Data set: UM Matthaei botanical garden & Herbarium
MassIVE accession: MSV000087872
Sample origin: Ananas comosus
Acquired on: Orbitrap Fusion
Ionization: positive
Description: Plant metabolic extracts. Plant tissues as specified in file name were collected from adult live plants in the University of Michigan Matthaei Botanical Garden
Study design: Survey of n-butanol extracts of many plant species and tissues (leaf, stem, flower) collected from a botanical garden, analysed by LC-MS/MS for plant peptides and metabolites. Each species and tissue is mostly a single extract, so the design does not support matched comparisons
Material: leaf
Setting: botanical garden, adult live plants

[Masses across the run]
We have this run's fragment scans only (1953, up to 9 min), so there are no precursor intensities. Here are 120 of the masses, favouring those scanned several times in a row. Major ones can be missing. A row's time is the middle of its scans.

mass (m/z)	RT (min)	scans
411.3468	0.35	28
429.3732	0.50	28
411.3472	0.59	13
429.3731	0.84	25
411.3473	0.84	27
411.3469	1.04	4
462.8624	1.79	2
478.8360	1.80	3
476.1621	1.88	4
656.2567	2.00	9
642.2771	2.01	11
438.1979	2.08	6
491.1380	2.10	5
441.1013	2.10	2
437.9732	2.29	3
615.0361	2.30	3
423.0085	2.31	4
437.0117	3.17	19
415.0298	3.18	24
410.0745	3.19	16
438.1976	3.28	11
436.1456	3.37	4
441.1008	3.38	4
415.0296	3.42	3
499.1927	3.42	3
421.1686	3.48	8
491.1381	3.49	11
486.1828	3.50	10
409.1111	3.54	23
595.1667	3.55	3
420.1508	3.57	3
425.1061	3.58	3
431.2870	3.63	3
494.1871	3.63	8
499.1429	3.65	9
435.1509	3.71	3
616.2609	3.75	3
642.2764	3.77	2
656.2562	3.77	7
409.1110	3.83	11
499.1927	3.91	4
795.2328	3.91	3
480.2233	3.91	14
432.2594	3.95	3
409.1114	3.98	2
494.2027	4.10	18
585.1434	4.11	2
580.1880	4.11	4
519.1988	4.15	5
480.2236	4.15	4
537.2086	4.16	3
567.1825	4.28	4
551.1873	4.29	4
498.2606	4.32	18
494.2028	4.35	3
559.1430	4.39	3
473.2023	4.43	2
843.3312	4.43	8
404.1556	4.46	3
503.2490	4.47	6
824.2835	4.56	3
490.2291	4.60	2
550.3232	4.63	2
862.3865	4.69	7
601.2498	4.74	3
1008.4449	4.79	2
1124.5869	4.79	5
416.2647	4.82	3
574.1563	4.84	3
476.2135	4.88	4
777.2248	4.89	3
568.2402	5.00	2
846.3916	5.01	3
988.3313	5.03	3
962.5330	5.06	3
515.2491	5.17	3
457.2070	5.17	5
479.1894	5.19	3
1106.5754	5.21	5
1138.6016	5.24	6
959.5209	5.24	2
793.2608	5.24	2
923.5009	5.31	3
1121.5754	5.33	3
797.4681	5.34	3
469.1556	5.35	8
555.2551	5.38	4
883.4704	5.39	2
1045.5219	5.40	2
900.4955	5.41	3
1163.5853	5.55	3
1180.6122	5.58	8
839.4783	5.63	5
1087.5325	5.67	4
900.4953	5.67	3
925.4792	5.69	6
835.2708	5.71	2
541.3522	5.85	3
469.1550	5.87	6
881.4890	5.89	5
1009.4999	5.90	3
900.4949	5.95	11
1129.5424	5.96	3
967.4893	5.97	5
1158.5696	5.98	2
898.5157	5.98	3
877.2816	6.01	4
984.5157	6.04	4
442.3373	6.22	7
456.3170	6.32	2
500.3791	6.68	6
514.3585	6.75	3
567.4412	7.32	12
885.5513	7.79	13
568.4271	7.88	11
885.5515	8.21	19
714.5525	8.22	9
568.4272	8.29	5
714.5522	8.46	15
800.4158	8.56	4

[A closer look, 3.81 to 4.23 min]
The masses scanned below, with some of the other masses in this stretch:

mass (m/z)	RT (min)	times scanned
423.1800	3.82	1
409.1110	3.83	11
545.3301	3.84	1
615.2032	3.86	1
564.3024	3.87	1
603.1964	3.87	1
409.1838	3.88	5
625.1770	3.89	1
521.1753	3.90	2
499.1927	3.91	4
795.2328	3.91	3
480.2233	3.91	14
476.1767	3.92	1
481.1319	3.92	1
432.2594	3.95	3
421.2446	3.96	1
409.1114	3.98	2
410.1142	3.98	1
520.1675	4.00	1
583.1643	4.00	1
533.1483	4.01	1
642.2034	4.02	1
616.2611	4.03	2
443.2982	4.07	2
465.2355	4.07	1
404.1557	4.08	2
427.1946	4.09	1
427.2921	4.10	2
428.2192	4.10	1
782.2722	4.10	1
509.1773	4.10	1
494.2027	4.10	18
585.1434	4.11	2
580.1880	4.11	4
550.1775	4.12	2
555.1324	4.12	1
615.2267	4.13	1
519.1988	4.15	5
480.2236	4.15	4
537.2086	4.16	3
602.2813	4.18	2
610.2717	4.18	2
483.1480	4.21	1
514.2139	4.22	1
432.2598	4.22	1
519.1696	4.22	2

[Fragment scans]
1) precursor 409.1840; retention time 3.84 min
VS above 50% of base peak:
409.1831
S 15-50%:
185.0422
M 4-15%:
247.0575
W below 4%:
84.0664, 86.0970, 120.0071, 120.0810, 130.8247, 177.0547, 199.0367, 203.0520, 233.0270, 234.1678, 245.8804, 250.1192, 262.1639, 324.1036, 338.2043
Ion formula probably C19H30NaO8+.
Fragment ions: 409.1831 precursor | 247.0575 C11H12NaO5+ | 233.0270 C6H10NaO8+ | 185.0422 C6H10NaO5+ | 177.0547 C10H9O3+

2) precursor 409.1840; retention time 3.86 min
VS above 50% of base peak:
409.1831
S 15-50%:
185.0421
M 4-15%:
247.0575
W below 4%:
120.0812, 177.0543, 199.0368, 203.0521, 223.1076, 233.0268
Ion formula probably C19H30NaO8+.
Fragment ions: 409.1831 precursor | 247.0575 C11H12NaO5+ | 233.0268 C6H10NaO8+ | 185.0421 C6H10NaO5+ | 177.0543 C10H9O3+

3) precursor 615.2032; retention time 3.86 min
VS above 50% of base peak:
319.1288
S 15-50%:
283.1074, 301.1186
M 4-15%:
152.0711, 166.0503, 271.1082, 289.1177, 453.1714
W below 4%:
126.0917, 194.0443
Fragments with one fitting formula: 152.0711 C8H10NO2+. Tentative formulas, best first: C26H35N2O15+, score 0.41. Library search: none.

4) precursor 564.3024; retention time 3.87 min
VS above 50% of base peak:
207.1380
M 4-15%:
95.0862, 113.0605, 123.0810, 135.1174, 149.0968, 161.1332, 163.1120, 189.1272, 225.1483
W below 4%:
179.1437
C26H46NO12+; most likely C26H42O12 as [M+NH4]+. No structure assigned.
Fragment ions: 225.1483 C13H21O3+ | 207.1380 C13H19O2+ | 189.1272 C13H17O+ | 163.1120 C11H15O+ | 161.1332 C12H17+ | 149.0968 C10H13O+ | 135.1174 C10H15+ | 123.0810 C8H11O+ | 113.0605 C6H9O2+ | 95.0862 C7H11+

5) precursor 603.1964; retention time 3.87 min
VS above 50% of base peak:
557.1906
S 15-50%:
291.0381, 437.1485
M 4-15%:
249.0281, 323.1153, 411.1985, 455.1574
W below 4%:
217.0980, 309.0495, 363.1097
Mass differences fit CH2O2 to 557.1906. Tentative formulas, best first: C32H31N2O10+, score 0.44. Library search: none.

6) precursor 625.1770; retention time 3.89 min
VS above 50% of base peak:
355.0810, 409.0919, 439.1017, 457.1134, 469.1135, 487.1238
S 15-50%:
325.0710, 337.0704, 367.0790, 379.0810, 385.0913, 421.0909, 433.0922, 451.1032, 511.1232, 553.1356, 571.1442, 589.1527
Ion formula C28H33O16+; adduct and structure open.
Fragment ions: 589.1527 C28H29O14+ (loss of 2 H2O) | 571.1442 C28H27O13+ (loss of 3 H2O) | 553.1356 C28H25O12+ | 511.1232 C26H23O11+ | 487.1238 C24H23O11+ | 457.1134 C23H21O10+ | 385.0913 C20H17O8+ | 355.0810 C19H15O7+ | 337.0704 C19H13O6+ | 325.0710 C18H13O6+

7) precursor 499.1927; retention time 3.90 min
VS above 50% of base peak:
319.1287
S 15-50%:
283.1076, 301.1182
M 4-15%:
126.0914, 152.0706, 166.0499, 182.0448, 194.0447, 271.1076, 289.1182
C22H31N2O11+; most likely C22H30N2O11 as [M+H]+. No structure assigned.
Fragment ions: 319.1287 C16H19N2O5+ | 301.1182 C16H17N2O4+ | 289.1182 C15H17N2O4+ | 271.1076 C15H15N2O3+ | 194.0447 C9H8NO4+ | 182.0448 C8H8NO4+ | 166.0499 C8H8NO3+ | 152.0706 C8H10NO2+ | 126.0914 C7H12NO+

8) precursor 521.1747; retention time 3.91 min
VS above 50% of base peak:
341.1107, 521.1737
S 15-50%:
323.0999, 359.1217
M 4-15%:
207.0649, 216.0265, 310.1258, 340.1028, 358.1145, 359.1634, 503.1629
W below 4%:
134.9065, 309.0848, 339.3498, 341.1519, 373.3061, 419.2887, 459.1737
Comes out with scan 7, and the two masses fit one molecule, C22H30N2O11, as [M+H]+ there and [M+Na]+ here. Going by this scan only: Mass differences fit H2O to 503.1629, C6H10O5 to 359.1217, C6H12O6 to 341.1107. No formula scored well. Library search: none.

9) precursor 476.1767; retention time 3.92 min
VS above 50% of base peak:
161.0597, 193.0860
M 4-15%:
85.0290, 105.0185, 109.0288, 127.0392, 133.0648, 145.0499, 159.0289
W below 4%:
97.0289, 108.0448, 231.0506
C20H30NO12+; most likely C20H26O12 as [M+NH4]+. No structure assigned. Likely class: Organooxygen compounds.
Fragment ions: 193.0860 C11H13O3+ | 161.0597 C10H9O2+ | 159.0289 C6H7O5+ | 145.0499 C6H9O4+ | 133.0648 C9H9O+ | 109.0288 C6H5O2+ | 105.0185 C3H5O4+ | 85.0290 C4H5O2+
Ranked candidates for C20H26O12 [M+NH4]+: COc1cc(C=CCO)cc(OC)c1OC1OC(COC(=O)CC(=O)O)C(O)C(O)C1O (in silico) 0.20 | other 0.80

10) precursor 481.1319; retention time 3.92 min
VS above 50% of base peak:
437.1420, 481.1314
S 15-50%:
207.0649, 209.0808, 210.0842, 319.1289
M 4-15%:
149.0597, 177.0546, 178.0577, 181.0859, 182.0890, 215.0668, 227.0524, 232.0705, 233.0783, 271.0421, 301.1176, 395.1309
Comes out with scan 9, and the two masses fit one molecule, C20H26O12, as [M+NH4]+ there and [M+Na]+ here. That would make the ion C20H26NaO12+.
Fragment ions: 481.1314 precursor | 437.1420 C19H26NaO10+ (loss of CO2) | 395.1309 C17H24NaO9+ (loss of C3H2O3) | 271.0421 C9H12NaO8+ | 233.0783 C11H14NaO4+ | 232.0705 C11H13NaO4+• | 227.0524 C8H12NaO6+ | 209.0808 C11H13O4+ | 207.0649 C11H11O4+ | 181.0859 C10H13O3+ | 177.0546 C10H9O3+ | 149.0597 C9H9O2+
Ranked candidates for C20H26O12 [M+Na]+: COc1cc(C=CCO)cc(OC)c1OC1OC(COC(=O)CC(=O)O)C(O)C(O)C1O (in silico) 0.16 | other 0.84

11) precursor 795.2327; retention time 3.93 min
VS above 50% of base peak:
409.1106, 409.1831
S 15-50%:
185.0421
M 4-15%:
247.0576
Ion formula probably C34H44NaO20+.
Fragment ions: 409.1831 C19H30NaO8+ | 409.1106 C17H22NaO10+ | 247.0576 C11H12NaO5+ | 185.0421 C6H10NaO5+

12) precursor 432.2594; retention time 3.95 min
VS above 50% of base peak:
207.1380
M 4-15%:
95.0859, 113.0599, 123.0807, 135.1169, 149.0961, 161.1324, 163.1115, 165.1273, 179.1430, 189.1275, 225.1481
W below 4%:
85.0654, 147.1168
C21H38NO8+; most likely C21H34O8 as [M+NH4]+. No structure assigned.
Fragment ions: 225.1481 C13H21O3+ | 207.1380 C13H19O2+ | 189.1275 C13H17O+ | 179.1430 C12H19O+ | 165.1273 C11H17O+ | 163.1115 C11H15O+ | 161.1324 C12H17+ | 149.0961 C10H13O+ | 135.1169 C10H15+ | 123.0807 C8H11O+ | 113.0599 C6H9O2+ | 95.0859 C7H11+

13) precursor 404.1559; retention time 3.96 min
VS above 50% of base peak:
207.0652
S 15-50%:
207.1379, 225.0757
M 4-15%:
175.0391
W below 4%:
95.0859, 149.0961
C17H26NO10+; most likely C17H22O10 as [M+NH4]+. No structure assigned. Likely class: Organooxygen compounds.
Fragment ions: 225.0757 C11H13O5+ | 207.1379 C13H19O2+ | 207.0652 C11H11O4+ | 175.0391 C10H7O3+
Ranked candidates for C17H22O10 [M+NH4]+: Sinapic acid O-glucoside, COc1cc(C=CC(=O)O)cc(OC)c1OC1OC(CO)C(O)C(O)C1O 0.44 | Sinapoylhexoside, COc1cc(C=CC(=O)OC2OC(CO)C(O)C(O)C2O)cc(OC)c1O 0.40 | other 0.16

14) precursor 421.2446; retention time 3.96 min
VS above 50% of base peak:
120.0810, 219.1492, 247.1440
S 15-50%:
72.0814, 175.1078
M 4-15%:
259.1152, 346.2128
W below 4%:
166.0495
C21H33N4O5+; most likely C21H32N4O5 as [M+H]+. No structure assigned. Likely class: Polypeptides.
Fragment ions: 346.2128 C19H28N3O3+ (loss of C2H5NO2) | 247.1440 C14H19N2O2+ | 219.1492 C13H19N2O+ | 175.1078 C7H15N2O3+ | 120.0810 C8H10N+ | 72.0814 C4H10N+
Ranked candidates for C21H32N4O5 [M+H]+: CC(C)C(NC(=O)C(N)Cc1ccccc1)C(=O)NC(C(=O)NCC(=O)O)C(C)C (in silico) 0.18 | other 0.82

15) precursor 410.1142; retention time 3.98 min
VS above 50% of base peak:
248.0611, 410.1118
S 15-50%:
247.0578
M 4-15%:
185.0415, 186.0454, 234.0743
Ion formula C17H22NaO10+; adduct and structure open. The selected precursor is its M+1 isotope peak.

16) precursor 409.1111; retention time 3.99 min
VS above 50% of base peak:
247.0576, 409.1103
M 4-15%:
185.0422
C17H22NaO10+; most likely C17H22O10 as [M+Na]+. No structure assigned. Likely class: Organooxygen compounds.
Fragment ions: 409.1103 precursor | 247.0576 C11H12NaO5+ | 185.0422 C6H10NaO5+
Ranked candidates for C17H22O10 [M+Na]+: Sinapic acid O-glucoside, COc1cc(C=CC(=O)O)cc(OC)c1OC1OC(CO)C(O)C(O)C1O 0.48 | Sinapoylhexoside, COc1cc(C=CC(=O)OC2OC(CO)C(O)C(O)C2O)cc(OC)c1O 0.03 | other 0.49

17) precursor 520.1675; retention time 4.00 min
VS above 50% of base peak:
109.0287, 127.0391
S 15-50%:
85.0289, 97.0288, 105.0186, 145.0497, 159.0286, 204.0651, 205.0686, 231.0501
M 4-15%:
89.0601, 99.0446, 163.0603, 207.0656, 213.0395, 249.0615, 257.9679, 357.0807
Ion formula C21H30NO14+; adduct and structure open.
Fragment ions: 357.0807 C15H17O10+ | 249.0615 C9H13O8+ | 231.0501 C9H11O7+ | 213.0395 C9H9O6+ | 207.0656 C11H11O4+ | 204.0651 C11H10NO3+ | 163.0603 C6H11O5+ | 159.0286 C6H7O5+ | 145.0497 C6H9O4+ | 109.0287 C6H5O2+ | 105.0186 C3H5O4+ | 99.0446 C5H7O2+ | 97.0288 C5H5O2+ | 89.0601 C4H9O2+ | 85.0289 C4H5O2+

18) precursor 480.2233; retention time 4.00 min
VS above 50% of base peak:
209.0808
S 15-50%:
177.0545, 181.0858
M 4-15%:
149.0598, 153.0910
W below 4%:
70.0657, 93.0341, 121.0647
C24H34NO9+; most likely C24H30O9 as [M+NH4]+. No structure assigned.
Fragment ions: 209.0808 C11H13O4+ | 181.0858 C10H13O3+ | 177.0545 C10H9O3+ | 153.0910 C9H13O2+ | 149.0598 C9H9O2+

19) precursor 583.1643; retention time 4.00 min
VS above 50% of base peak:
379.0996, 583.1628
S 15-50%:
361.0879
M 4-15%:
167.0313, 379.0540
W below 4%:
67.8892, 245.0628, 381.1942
Tentatively COc1cc(C=CC(=O)OC2C(O)C(CO)OC2(CO)OC2OC(COC(C)=O)C(O)C(O)C2O)ccc1O or a related isomer (C24H32O15, [M+Na]+). Likely class: Cinnamic acids and derivatives.
Fragment ions: 583.1628 precursor | 379.0996 C16H20NaO9+ | 361.0879 C16H18NaO8+ | 245.0628 C8H14NaO7+ | 167.0313 C6H8NaO4+
Ranked candidates for C24H32O15 [M+Na]+: COc1cc(C=CC(=O)OC2C(O)C(CO)OC2(CO)OC2OC(COC(C)=O)C(O)C(O)C2O)ccc1O 0.18 | COc1cc(C=CC(=O)OCC2OC(CO)(OC3OC(COC(C)=O)C(O)C(O)C3O)C(O)C2O)ccc1O 0.09 | COc1cc(C=CC(=O)OC2C(O)C(CO)OC2(CO)OC2OC(CO)C(O)C(O)C2OC(C)=O)ccc1O (in silico) 0.06 | other 0.67

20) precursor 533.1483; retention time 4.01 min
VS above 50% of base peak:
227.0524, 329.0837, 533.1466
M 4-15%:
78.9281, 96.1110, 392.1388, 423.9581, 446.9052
Ion formula probably C20H30NaO15+. Likely class: Carboxylic acids and derivatives.
Fragment ions: 533.1466 precursor | 329.0837 C12H18NaO9+ | 227.0524 C8H12NaO6+
Ranked candidates for C20H30O15 [M+Na]+: CC(=O)OCC1OC(OC2(COC(C)=O)OC(CO)C(O)C2O)C(OC(C)=O)C(O)C1OC(C)=O 0.20 | CC(=O)OCC1OC(OC2(COC(C)=O)OC(CO)C(O)C2O)C(OC(C)=O)C(OC(C)=O)C1O 0.12 | other 0.68

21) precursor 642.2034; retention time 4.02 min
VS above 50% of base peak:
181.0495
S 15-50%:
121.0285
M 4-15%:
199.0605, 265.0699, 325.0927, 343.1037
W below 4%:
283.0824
C28H36NO16+; most likely C28H32O16 as [M+NH4]+. No structure assigned. Likely class: Tannins.
Fragment ions: 343.1037 C15H19O9+ | 325.0927 C15H17O8+ | 265.0699 C13H13O6+ | 199.0605 C9H11O5+ | 181.0495 C9H9O4+ | 121.0285 C7H5O2+
Ranked candidates for C28H32O16 [M+NH4]+: COc1cc2cc(OC)c1OC1OC(COC(=O)c3ccc(cc3)OC3OC(COC2=O)C(O)C(O)C3O)C(O)C(O)C1O (in silico) 0.21 | other 0.79

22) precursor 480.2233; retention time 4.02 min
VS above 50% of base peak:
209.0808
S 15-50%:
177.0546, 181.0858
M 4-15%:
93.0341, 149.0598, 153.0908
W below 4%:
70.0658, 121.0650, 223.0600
C24H34NO9+; most likely C24H30O9 as [M+NH4]+. No structure assigned.
Fragment ions: 209.0808 C11H13O4+ | 181.0858 C10H13O3+ | 177.0546 C10H9O3+ | 153.0908 C9H13O2+ | 149.0598 C9H9O2+ | 93.0341 C6H5O+

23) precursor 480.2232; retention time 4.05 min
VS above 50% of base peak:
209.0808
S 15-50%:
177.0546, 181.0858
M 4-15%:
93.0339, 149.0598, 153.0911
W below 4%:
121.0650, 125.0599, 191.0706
C24H34NO9+; most likely C24H30O9 as [M+NH4]+. No structure assigned.
Fragment ions: 209.0808 C11H13O4+ | 181.0858 C10H13O3+ | 177.0546 C10H9O3+ | 153.0911 C9H13O2+ | 149.0598 C9H9O2+ | 93.0339 C6H5O+

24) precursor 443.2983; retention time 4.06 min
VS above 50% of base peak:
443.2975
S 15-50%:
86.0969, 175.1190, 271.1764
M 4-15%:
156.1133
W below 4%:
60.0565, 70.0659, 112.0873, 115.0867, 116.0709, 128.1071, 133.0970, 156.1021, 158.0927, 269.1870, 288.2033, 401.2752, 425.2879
C20H39N6O5+; most likely C20H38N6O5 as [M+H]+. No structure assigned.
Fragment ions: 443.2975 precursor | 425.2879 C20H37N6O4+ (loss of H2O) | 288.2033 C12H26N5O3+ | 271.1764 C12H23N4O3+ | 269.1870 C14H25N2O3+ | 175.1190 C6H15N4O2+ | 158.0927 C6H12N3O2+ | 156.1133 C7H14N3O+ | 156.1021 C8H14NO2+ | 128.1071 C7H14NO+ | 116.0709 C5H10NO2+ | 115.0867 C5H11N2O+ | 112.0873 C5H10N3+ | 86.0969 C5H12N+ | 70.0659 C4H8N+

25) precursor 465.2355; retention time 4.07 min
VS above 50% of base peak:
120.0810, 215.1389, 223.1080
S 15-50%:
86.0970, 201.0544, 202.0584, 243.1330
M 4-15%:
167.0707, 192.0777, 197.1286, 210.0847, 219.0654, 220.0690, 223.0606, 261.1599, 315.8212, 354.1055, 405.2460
C22H33N4O7+; most likely C22H32N4O7 as [M+H]+. No structure assigned.
Fragment ions: 261.1599 C15H21N2O2+ | 243.1330 C11H19N2O4+ | 223.1080 C11H15N2O3+ | 219.0654 C12H11O4+ | 215.1389 C10H19N2O3+ | 202.0584 C7H10N2O5+• | 201.0544 C12H9O3+ | 197.1286 C10H17N2O2+ | 192.0777 C9H10N3O2+ | 167.0707 C9H11O3+ | 120.0810 C8H10N+ | 86.0970 C5H12N+

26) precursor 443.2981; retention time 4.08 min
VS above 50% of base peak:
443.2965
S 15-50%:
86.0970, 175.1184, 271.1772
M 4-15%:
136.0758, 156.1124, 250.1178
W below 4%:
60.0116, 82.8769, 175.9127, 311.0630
C20H39N6O5+; most likely C20H38N6O5 as [M+H]+. No structure assigned.
Fragment ions: 443.2965 precursor | 271.1772 C12H23N4O3+ | 175.1184 C6H15N4O2+ | 156.1124 C7H14N3O+ | 136.0758 C8H10NO+ | 86.0970 C5H12N+
Ranked candidates for C20H38N6O5 [M+H]+: Leupeptin acid, CC(=O)NC(CC(C)C)C(=O)NC(CC(C)C)C(=O)NC(CCCN=C(N)N)C(=O)O 0.10 | other 0.90

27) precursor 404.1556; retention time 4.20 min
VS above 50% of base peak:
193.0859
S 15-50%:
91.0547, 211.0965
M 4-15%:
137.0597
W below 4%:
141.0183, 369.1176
C17H26NO10+; most likely C17H22O10 as [M+NH4]+. No structure assigned. Likely class: Organooxygen compounds.
Fragment ions: 211.0965 C11H15O4+ | 193.0859 C11H13O3+ | 137.0597 C8H9O2+ | 91.0547 C7H7+
Ranked candidates for C17H22O10 [M+NH4]+: O=C(Cc1ccccc1)OCC(CO)OC1OC(C(=O)O)C(O)C(O)C1O (in silico) 0.07 | O=C(Cc1ccccc1)OCC(O)COC1OC(C(=O)O)C(O)C(O)C1O (in silico) 0.04 | other 0.89

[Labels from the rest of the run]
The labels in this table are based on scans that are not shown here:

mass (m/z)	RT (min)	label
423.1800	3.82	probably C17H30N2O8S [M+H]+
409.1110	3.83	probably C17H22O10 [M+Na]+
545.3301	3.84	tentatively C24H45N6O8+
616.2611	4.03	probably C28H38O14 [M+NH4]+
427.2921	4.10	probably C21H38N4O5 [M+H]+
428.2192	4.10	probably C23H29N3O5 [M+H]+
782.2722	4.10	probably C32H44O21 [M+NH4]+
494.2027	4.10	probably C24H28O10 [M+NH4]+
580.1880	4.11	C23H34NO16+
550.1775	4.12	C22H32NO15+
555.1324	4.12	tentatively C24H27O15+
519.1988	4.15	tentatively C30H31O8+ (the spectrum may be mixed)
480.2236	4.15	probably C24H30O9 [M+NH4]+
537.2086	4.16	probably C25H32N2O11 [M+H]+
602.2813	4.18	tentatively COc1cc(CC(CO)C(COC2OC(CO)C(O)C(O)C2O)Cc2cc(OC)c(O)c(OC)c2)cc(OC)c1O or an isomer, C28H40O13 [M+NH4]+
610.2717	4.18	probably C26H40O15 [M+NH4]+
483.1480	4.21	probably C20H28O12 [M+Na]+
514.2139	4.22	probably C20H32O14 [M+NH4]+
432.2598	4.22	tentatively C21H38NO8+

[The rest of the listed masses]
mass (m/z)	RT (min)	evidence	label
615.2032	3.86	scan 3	unknown
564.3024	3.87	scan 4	probably C26H42O12 [M+NH4]+
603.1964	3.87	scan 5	unknown
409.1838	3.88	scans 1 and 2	tentatively C19H30NaO8+
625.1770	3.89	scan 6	C28H33O16+
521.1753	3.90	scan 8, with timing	probably [M+Na]+ of the molecule that gives 499.1927 (C22H30N2O11)
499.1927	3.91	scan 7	probably C22H30N2O11 [M+H]+
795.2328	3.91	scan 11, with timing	probably [2M+Na]+ of the molecule that gives 409.1114 (C17H22O10)
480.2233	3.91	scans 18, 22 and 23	probably C24H30O9 [M+NH4]+
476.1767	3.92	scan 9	probably C20H26O12 [M+NH4]+
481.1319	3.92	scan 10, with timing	probably [M+Na]+ of the molecule that gives 476.1767 (C20H26O12)
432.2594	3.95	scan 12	probably C21H34O8 [M+NH4]+
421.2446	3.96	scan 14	probably C21H32N4O5 [M+H]+
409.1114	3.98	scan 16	probably C17H22O10 [M+Na]+
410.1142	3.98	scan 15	perhaps an isotope peak of C17H22NaO10+
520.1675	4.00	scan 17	C21H30NO14+
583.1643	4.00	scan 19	tentatively COc1cc(C=CC(=O)OC2C(O)C(CO)OC2(CO)OC2OC(COC(C)=O)C(O)C(O)C2O)ccc1O or an isomer, C24H32O15 [M+Na]+
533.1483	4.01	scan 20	tentatively C20H30NaO15+
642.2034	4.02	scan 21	probably C28H32O16 [M+NH4]+
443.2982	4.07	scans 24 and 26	probably C20H38N6O5 [M+H]+
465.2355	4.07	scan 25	probably C22H32N4O7 [M+H]+
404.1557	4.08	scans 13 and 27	probably C17H22O10 [M+NH4]+
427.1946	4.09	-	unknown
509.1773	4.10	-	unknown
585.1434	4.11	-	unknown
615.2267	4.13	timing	probably [M+Na]+ of the molecule that gives 610.2717 (C26H40O15)
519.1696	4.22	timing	probably [M+Na]+ of the molecule that gives 514.2139 (C20H32O14)

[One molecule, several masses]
- At 3.91 min, 2 masses probably come from one molecule, C22H30N2O11: 499.1927 [M+H]+ and 521.1753 [M+Na]+.
- At 3.92 min, 2 masses probably come from one molecule, C20H26O12: 476.1767 [M+NH4]+ and 481.1319 [M+Na]+.
- At 3.98 min, 2 masses probably come from one molecule, C17H22O10: 409.1114 [M+Na]+ and 795.2328 [2M+Na]+.
- At 4.18 min, 2 masses probably come from one molecule, C26H40O15: 610.2717 [M+NH4]+ and 615.2267 [M+Na]+.
- At 4.22 min, 2 masses probably come from one molecule, C20H32O14: 514.2139 [M+NH4]+ and 519.1696 [M+Na]+.